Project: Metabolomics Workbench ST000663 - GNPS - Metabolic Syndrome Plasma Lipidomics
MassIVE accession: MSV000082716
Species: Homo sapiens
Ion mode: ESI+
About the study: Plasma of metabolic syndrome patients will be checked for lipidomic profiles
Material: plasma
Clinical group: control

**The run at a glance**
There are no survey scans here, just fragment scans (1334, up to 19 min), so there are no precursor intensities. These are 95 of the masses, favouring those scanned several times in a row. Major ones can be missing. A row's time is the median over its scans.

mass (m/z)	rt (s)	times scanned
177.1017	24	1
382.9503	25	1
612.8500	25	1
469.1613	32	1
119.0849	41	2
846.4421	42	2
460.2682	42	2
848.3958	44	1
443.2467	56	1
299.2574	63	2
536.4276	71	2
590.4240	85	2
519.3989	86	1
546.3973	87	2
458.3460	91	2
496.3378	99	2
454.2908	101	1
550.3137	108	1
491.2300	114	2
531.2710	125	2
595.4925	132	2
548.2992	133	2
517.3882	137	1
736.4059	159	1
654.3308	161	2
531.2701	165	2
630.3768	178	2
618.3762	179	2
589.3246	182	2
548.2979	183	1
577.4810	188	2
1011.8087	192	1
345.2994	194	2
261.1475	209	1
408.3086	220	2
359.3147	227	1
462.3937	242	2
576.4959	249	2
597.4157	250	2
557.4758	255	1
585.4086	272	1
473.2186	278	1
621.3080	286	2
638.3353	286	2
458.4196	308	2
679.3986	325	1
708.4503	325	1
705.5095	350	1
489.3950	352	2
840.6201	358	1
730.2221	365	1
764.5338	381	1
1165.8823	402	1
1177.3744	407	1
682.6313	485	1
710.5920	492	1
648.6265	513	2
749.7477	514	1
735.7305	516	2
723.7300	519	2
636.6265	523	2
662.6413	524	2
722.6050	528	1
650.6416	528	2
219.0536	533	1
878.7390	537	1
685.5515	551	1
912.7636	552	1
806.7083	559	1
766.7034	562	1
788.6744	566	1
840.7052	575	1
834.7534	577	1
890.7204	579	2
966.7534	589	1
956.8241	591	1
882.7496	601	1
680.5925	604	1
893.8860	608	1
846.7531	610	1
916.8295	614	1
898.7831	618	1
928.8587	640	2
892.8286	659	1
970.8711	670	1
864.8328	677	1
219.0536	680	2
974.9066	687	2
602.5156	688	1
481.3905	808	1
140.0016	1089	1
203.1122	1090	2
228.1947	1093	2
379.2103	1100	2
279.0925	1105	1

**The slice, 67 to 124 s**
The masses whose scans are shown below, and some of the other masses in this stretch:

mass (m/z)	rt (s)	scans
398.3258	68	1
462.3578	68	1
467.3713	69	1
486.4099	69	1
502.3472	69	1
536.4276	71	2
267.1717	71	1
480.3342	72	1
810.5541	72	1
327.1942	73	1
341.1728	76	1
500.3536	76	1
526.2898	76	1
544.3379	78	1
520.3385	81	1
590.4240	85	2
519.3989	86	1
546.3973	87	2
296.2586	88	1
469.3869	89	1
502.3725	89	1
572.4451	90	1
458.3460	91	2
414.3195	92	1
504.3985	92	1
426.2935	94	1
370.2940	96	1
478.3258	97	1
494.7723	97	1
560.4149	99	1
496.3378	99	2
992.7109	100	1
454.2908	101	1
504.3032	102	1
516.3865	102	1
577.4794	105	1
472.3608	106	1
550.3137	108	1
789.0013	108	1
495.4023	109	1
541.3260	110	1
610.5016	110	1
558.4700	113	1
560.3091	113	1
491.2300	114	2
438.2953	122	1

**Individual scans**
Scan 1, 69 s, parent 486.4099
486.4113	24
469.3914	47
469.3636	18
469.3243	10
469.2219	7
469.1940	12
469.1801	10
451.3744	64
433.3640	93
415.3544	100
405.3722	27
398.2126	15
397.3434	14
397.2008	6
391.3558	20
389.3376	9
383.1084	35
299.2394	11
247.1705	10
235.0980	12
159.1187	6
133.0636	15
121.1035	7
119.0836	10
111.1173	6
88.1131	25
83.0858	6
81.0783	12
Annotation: Precursor loses H2O + NH3 to 451.3744. Fragments with one fitting formula: 111.1173 C8H15+, 88.1131 C5H14N+, 83.0858 C6H11+. Formula: undetermined. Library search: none.

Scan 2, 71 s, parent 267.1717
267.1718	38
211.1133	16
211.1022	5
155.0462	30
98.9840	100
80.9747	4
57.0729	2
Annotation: C12H27O4P, seen as [M+H]+; assigned to Tributyl phosphate, CCCCOP(=O)(OCCCC)OCCCC. (p = 0.92). Likely class: Organic phosphoric acids and derivatives.
Possible structures for C12H27O4P [M+H]+ (probability):
Tributyl phosphate, CCCCOP(=O)(OCCCC)OCCCC (0.92)
something else (0.08)
Peak formulas, by exact mass:
m/z 98.9840 H4O4P+ (loss of C12H24)
m/z 155.0462 C4H12O4P+ (loss of C8H16)
m/z 267.1718 precursor

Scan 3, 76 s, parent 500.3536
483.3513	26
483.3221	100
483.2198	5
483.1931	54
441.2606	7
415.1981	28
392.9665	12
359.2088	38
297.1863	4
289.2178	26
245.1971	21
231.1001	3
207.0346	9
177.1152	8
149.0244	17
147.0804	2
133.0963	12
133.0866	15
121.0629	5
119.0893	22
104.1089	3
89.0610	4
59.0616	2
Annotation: Fragments with one fitting formula: 133.0963 C5H13N2O2+, 133.0866 C6H13O3+. Formula: undetermined. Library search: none.

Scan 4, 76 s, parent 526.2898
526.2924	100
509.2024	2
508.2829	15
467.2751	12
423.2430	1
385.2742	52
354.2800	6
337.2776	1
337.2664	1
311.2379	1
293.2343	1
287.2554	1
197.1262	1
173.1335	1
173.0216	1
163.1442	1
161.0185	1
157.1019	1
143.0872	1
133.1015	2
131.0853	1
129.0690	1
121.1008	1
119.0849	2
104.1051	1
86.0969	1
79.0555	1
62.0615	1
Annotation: Fragments are those of a lysophosphatidylethanolamine. Mass fits LPE 22:6, C27H44NO7P, as [M+H]+. The chain is known only by its carbons and double bonds.
Peak formulas, by exact mass:
m/z 354.2800 C24H36NO+ (loss of C3H9O6P)
m/z 385.2742 C25H37O3+ (loss of C2H8NO4P)
m/z 508.2829 C27H43NO6P+ (loss of H2O)
m/z 526.2924 precursor

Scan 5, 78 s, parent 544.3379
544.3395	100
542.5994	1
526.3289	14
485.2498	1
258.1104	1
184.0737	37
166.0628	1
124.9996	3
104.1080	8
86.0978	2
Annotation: [M+H]+ of LPC 20:4, C28H50NO7P (rule-based lipid annotation). The chain is known only by its carbons and double bonds.
Peak formulas, by exact mass:
m/z 104.1080 C5H14NO+
m/z 124.9996 C2H6O4P+
m/z 184.0737 C5H15NO4P+
m/z 526.3289 C28H49NO6P+ (loss of H2O)
m/z 544.3395 precursor

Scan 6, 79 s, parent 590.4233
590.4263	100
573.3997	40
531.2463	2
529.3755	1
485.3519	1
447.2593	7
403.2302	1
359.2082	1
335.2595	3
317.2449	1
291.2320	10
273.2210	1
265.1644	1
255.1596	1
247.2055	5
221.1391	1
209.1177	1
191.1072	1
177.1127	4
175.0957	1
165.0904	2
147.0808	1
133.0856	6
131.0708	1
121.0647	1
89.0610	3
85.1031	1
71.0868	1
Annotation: Likely formula C31H56O9 ([M+NH4]+, ion C31H60NO9+). (p = 0.95). Likely class: Phenol ethers.
Possible structures for C31H56O9 [M+NH4]+ (probability):
CCCCCCCCCc1ccc(OCCOCCOCCOCCOCCOCCOCCOCCO)cc1 (0.43)
CCCCCCC(C)(C)c1ccc(OCCOCCOCCOCCOCCOCCOCCOCCO)cc1 (0.11)
CCCCC(CCCC)c1ccc(OCCOCCOCCOCCOCCOCCOCCOCCO)cc1 (0.04)
CCC(C)CCC(CC)c1ccc(OCCOCCOCCOCCOCCOCCOCCOCCO)cc1 (0.04)
something else (0.38)
Peak formulas, by exact mass:
m/z 165.0904 C10H13O2+
m/z 247.2055 C17H27O+
m/z 291.2320 C19H31O2+
m/z 447.2593 C22H39O9+ (loss of C9H21N)
m/z 573.3997 C31H57O9+ (loss of NH3)
m/z 590.4263 precursor

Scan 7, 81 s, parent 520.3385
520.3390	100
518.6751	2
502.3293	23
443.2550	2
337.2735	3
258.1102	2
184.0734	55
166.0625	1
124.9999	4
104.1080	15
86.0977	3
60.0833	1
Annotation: Lipid: LPC 18:2 (C26H50NO7P, [M+H]+).
Peak formulas, by exact mass:
m/z 104.1080 C5H14NO+
m/z 124.9999 C2H6O4P+
m/z 184.0734 C5H15NO4P+
m/z 337.2735 C21H37O3+ (loss of C5H14NO4P)
m/z 502.3293 C26H49NO6P+ (loss of H2O)
m/z 520.3390 precursor

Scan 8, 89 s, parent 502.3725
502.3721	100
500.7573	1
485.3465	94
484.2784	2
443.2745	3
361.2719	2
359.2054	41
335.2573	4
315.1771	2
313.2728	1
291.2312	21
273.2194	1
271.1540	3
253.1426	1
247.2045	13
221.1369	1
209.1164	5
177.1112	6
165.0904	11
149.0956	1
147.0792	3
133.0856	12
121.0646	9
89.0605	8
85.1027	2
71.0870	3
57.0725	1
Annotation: Likely formula C27H48O7 ([M+NH4]+, ion C27H52NO7+). (p = 0.90). Likely class: Benzene and substituted derivatives.
Possible structures for C27H48O7 [M+NH4]+ (probability):
CCCCCCC(C)(C)c1ccc(OCCOCCOCCOCCOCCOCCO)cc1 (0.13)
CCCCCCCCCc1ccc(OCCOCCOCCOCCOCCOCCO)cc1 (0.12)
something else (0.75)
Peak formulas, by exact mass:
m/z 121.0646 C8H9O+
m/z 165.0904 C10H13O2+
m/z 209.1164 C12H17O3+
m/z 247.2045 C17H27O+
m/z 359.2054 C18H31O7+ (loss of C9H21N)
m/z 485.3465 C27H49O7+ (loss of NH3)
m/z 502.3721 precursor

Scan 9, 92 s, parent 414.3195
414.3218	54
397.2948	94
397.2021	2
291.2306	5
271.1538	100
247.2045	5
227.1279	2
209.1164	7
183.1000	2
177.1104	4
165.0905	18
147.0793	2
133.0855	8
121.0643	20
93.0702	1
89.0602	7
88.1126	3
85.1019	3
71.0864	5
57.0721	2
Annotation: Composition C23H44NO5+; not identified further. (p = 1.00).
Peak formulas, by exact mass:
m/z 71.0864 C5H11+
m/z 121.0643 C8H9O+
m/z 165.0905 C10H13O2+
m/z 209.1164 C12H17O3+
m/z 271.1538 C14H23O5+ (loss of C9H21N)
m/z 397.2948 C23H41O5+ (loss of NH3)
m/z 414.3218 precursor

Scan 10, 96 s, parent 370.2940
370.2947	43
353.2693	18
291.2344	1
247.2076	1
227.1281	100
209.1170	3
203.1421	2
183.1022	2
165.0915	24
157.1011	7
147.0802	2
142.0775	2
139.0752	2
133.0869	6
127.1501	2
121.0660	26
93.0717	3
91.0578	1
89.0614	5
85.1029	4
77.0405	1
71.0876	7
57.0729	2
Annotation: Likely formula C21H36O4 ([M+NH4]+, ion C21H40NO4+). (p = 0.98).
Possible structures for C21H36O4 [M+NH4]+ (probability):
CCCCCCC(C)(C)c1ccc(OCCOCCOCCO)cc1 (0.38)
something else (0.62)
Peak formulas, by exact mass:
m/z 157.1011 C12H13+
m/z 165.0915 C10H13O2+
m/z 227.1281 C12H19O4+ (loss of C9H21N)
m/z 353.2693 C21H37O4+ (loss of NH3)
m/z 370.2947 precursor

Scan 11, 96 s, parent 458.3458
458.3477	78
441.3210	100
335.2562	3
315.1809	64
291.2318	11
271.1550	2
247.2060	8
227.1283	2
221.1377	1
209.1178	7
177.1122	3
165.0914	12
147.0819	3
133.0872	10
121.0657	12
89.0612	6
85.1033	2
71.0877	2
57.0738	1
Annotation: Likely formula C25H44O6 ([M+NH4]+, ion C25H48NO6+). (p = 0.99). Likely class: Benzene and substituted derivatives.
Possible structures for C25H44O6 [M+NH4]+ (probability):
CCCCCCC(C)(C)c1ccc(OCCOCCOCCOCCOCCO)cc1 (0.50)
CCCCCCCCCc1ccc(OCCOCCOCCOCCOCCO)cc1 (0.06)
CCC(C)CCC(CC)c1ccc(OCCOCCOCCOCCOCCO)cc1 (0.04)
CCCCCC(C)(CC)c1ccc(OCCOCCOCCOCCOCCO)cc1 (0.04)
something else (0.36)
Peak formulas, by exact mass:
m/z 121.0657 C8H9O+
m/z 165.0914 C10H13O2+
m/z 209.1178 C12H17O3+
m/z 247.2060 C17H27O+
m/z 315.1809 C16H27O6+ (loss of C9H21N)
m/z 441.3210 C25H45O6+ (loss of NH3)
m/z 458.3477 precursor

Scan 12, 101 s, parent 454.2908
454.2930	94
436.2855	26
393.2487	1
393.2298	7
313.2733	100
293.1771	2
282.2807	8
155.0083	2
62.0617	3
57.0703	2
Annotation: Level 3: LPE 16:0 | C21H44NO7P | [M+H]+.
Peak formulas, by exact mass:
m/z 282.2807 C18H36NO+ (loss of C3H9O6P)
m/z 313.2733 C19H37O3+ (loss of C2H8NO4P)
m/z 454.2930 precursor

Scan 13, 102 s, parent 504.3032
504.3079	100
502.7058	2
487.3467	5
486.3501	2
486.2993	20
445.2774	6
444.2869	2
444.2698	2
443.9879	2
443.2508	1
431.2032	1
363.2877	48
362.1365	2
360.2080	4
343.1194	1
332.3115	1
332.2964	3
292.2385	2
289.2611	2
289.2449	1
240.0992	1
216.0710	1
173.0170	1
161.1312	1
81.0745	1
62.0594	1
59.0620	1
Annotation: Likely the lipid LPE 20:3 (C25H46NO7P, [M+H]+). (p = 0.80).
Peak formulas, by exact mass:
m/z 332.2964 C22H38NO+ (loss of C3H9O6P)
m/z 363.2877 C23H39O3+ (loss of C2H8NO4P)
m/z 486.2993 C25H45NO6P+ (loss of H2O)
m/z 504.3079 precursor

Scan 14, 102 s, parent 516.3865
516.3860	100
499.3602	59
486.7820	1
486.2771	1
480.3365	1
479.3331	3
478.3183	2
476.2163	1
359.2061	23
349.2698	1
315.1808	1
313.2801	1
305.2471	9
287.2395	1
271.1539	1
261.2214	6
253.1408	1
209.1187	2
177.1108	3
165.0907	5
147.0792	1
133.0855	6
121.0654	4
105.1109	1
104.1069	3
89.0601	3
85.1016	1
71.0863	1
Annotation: Likely formula C28H50O7 ([M+NH4]+, ion C28H54NO7+). (p = 0.95). Likely class: Benzene and substituted derivatives.
Possible structures for C28H50O7 [M+NH4]+ (probability):
CCCCCCCCCCc1ccc(OCCOCCOCCOCCOCCOCCO)cc1 (0.08)
CCCCCCCC(C)(C)c1ccc(OCCOCCOCCOCCOCCOCCO)cc1 (in silico) (0.03)
something else (0.89)
Peak formulas, by exact mass:
m/z 121.0654 C8H9O+
m/z 165.0907 C10H13O2+
m/z 261.2214 C18H29O+
m/z 359.2061 C18H31O7+ (loss of C10H23N)
m/z 499.3602 C28H51O7+ (loss of NH3)
m/z 516.3860 precursor

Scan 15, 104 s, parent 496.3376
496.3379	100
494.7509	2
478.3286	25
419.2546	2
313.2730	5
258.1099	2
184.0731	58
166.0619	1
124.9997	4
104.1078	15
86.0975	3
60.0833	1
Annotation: [M+H]+ of LPC 16:0, C24H50NO7P (rule-based lipid annotation). Branching and the place of the chain on the backbone are not determined.
Peak formulas, by exact mass:
m/z 104.1078 C5H14NO+
m/z 124.9997 C2H6O4P+
m/z 184.0731 C5H15NO4P+
m/z 313.2730 C19H37O3+ (loss of C5H14NO4P)
m/z 478.3286 C24H49NO6P+ (loss of H2O)
m/z 496.3379 precursor

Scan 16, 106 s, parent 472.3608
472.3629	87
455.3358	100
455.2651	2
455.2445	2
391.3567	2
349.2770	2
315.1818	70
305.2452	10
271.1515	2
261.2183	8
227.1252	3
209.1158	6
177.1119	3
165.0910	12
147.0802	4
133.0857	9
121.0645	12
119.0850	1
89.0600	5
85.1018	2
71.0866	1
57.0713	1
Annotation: Likely formula C26H46O6 ([M+NH4]+, ion C26H50NO6+). (p = 0.98). Likely class: Benzene and substituted derivatives.
Peak formulas, by exact mass:
m/z 121.0645 C8H9O+
m/z 165.0910 C10H13O2+
m/z 315.1818 C16H27O6+ (loss of C10H23N)
m/z 455.3358 C26H47O6+ (loss of NH3)
m/z 472.3629 precursor

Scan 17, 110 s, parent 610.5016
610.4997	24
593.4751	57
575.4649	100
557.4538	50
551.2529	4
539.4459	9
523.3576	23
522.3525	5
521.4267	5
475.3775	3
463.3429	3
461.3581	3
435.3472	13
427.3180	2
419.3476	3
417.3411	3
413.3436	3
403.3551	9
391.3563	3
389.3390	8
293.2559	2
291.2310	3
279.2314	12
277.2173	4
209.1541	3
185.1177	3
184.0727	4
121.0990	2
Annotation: Likely formula C36H64O6 ([M+NH4]+, ion C36H68NO6+). (p = 0.96).
Peak formulas, by exact mass:
m/z 277.2173 C18H29O2+
m/z 279.2314 C18H31O2+
m/z 403.3551 C27H47O2+
m/z 435.3472 C27H47O4+ (loss of C9H21NO2)
m/z 539.4459 C36H59O3+
m/z 557.4538 C36H61O4+ (loss of 2 H2O + NH3)
m/z 575.4649 C36H63O5+ (loss of H2O + NH3)
m/z 593.4751 C36H65O6+ (loss of NH3)
m/z 610.4997 precursor

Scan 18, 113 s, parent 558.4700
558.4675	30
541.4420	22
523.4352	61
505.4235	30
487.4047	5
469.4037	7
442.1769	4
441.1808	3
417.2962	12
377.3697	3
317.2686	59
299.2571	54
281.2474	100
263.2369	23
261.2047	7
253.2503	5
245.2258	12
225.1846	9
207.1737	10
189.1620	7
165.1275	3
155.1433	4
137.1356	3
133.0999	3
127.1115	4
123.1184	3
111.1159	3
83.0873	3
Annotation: Best ion formula, uncertain: C32H64NO6+. (p = 0.89).
Peak formulas, by exact mass:
m/z 207.1737 C14H23O+
m/z 225.1846 C14H25O2+
m/z 245.2258 C18H29+
m/z 261.2047 C14H29O4+
m/z 263.2369 C18H31O+
m/z 281.2474 C18H33O2+
m/z 299.2571 C18H35O3+
m/z 317.2686 C18H37O4+
m/z 469.4037 C32H53O2+
m/z 505.4235 C32H57O4+ (loss of 2 H2O + NH3)
m/z 523.4352 C32H59O5+ (loss of H2O + NH3)
m/z 558.4675 precursor

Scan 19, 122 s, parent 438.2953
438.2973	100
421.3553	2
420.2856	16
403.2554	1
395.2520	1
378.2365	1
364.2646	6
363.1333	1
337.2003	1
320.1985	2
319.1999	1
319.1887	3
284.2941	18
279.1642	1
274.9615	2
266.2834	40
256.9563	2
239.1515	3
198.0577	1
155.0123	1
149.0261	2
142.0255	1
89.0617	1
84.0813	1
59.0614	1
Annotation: C21H44NO6P, [M+H]+: LPE O-16:1 or an isomer (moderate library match). The chain is known only by its carbons and double bonds. Class: ether lysophosphatidylethanolamine.
Peak formulas, by exact mass:
m/z 84.0813 C5H10N+
m/z 142.0255 C2H9NO4P+
m/z 266.2834 C18H36N+ (loss of C3H9O6P)
m/z 284.2941 C18H38NO+ (loss of C3H7O5P)
m/z 420.2856 C21H43NO5P+ (loss of H2O)
m/z 438.2973 precursor

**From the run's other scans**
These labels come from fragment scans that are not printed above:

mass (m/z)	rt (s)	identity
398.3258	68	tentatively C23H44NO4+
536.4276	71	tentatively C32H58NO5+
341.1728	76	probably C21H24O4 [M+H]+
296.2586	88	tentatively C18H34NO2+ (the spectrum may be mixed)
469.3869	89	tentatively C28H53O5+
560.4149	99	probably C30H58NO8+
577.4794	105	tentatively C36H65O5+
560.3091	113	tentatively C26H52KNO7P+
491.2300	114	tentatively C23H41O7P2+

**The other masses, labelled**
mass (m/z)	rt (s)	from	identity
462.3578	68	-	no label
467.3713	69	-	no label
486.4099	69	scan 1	no label
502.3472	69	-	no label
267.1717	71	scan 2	Tributyl phosphate, C12H27O4P [M+H]+, usually a lab contaminant
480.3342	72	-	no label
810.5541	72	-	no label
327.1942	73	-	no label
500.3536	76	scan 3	no label
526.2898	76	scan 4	LPE 22:6, C27H44NO7P [M+H]+
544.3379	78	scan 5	LPC 20:4, C28H50NO7P [M+H]+
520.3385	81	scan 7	LPC 18:2, C26H50NO7P [M+H]+
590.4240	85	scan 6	probably C31H56O9 [M+NH4]+, in a PEG-type series, so probably a contaminant
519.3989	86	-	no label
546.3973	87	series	likely an ethoxylated polymer, one of a series with steps of C2H4O
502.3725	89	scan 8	probably C27H48O7 [M+NH4]+, in a PEG-type series, so probably a contaminant
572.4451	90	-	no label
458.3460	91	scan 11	probably C25H44O6 [M+NH4]+, in a PEG-type series, so probably a contaminant
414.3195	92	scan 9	C23H44NO5+, in a PEG-type series, so probably a contaminant
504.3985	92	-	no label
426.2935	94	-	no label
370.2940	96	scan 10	probably C21H36O4 [M+NH4]+, in a PEG-type series, so probably a contaminant
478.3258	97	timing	probably [M+H-H2O]+ of the molecule that gives 496.3378 (LPC 16:0)
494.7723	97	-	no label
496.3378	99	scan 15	LPC 16:0, C24H50NO7P [M+H]+
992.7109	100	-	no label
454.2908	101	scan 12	LPE 16:0, C21H44NO7P [M+H]+
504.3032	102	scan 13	likely LPE 20:3, C25H46NO7P [M+H]+
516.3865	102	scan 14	probably C28H50O7 [M+NH4]+
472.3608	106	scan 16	probably C26H46O6 [M+NH4]+
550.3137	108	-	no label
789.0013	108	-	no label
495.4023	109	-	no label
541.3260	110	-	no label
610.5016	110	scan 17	probably C36H64O6 [M+NH4]+
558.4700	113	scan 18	tentatively C32H64NO6+
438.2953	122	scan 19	tentatively LPE O-16:1 or an isomer, C21H44NO6P [M+H]+

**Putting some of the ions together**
- At 99 s, 2 masses probably come from one molecule, LPC 16:0 (C24H50NO7P): 496.3378 [M+H]+ and 478.3258 [M+H-H2O]+.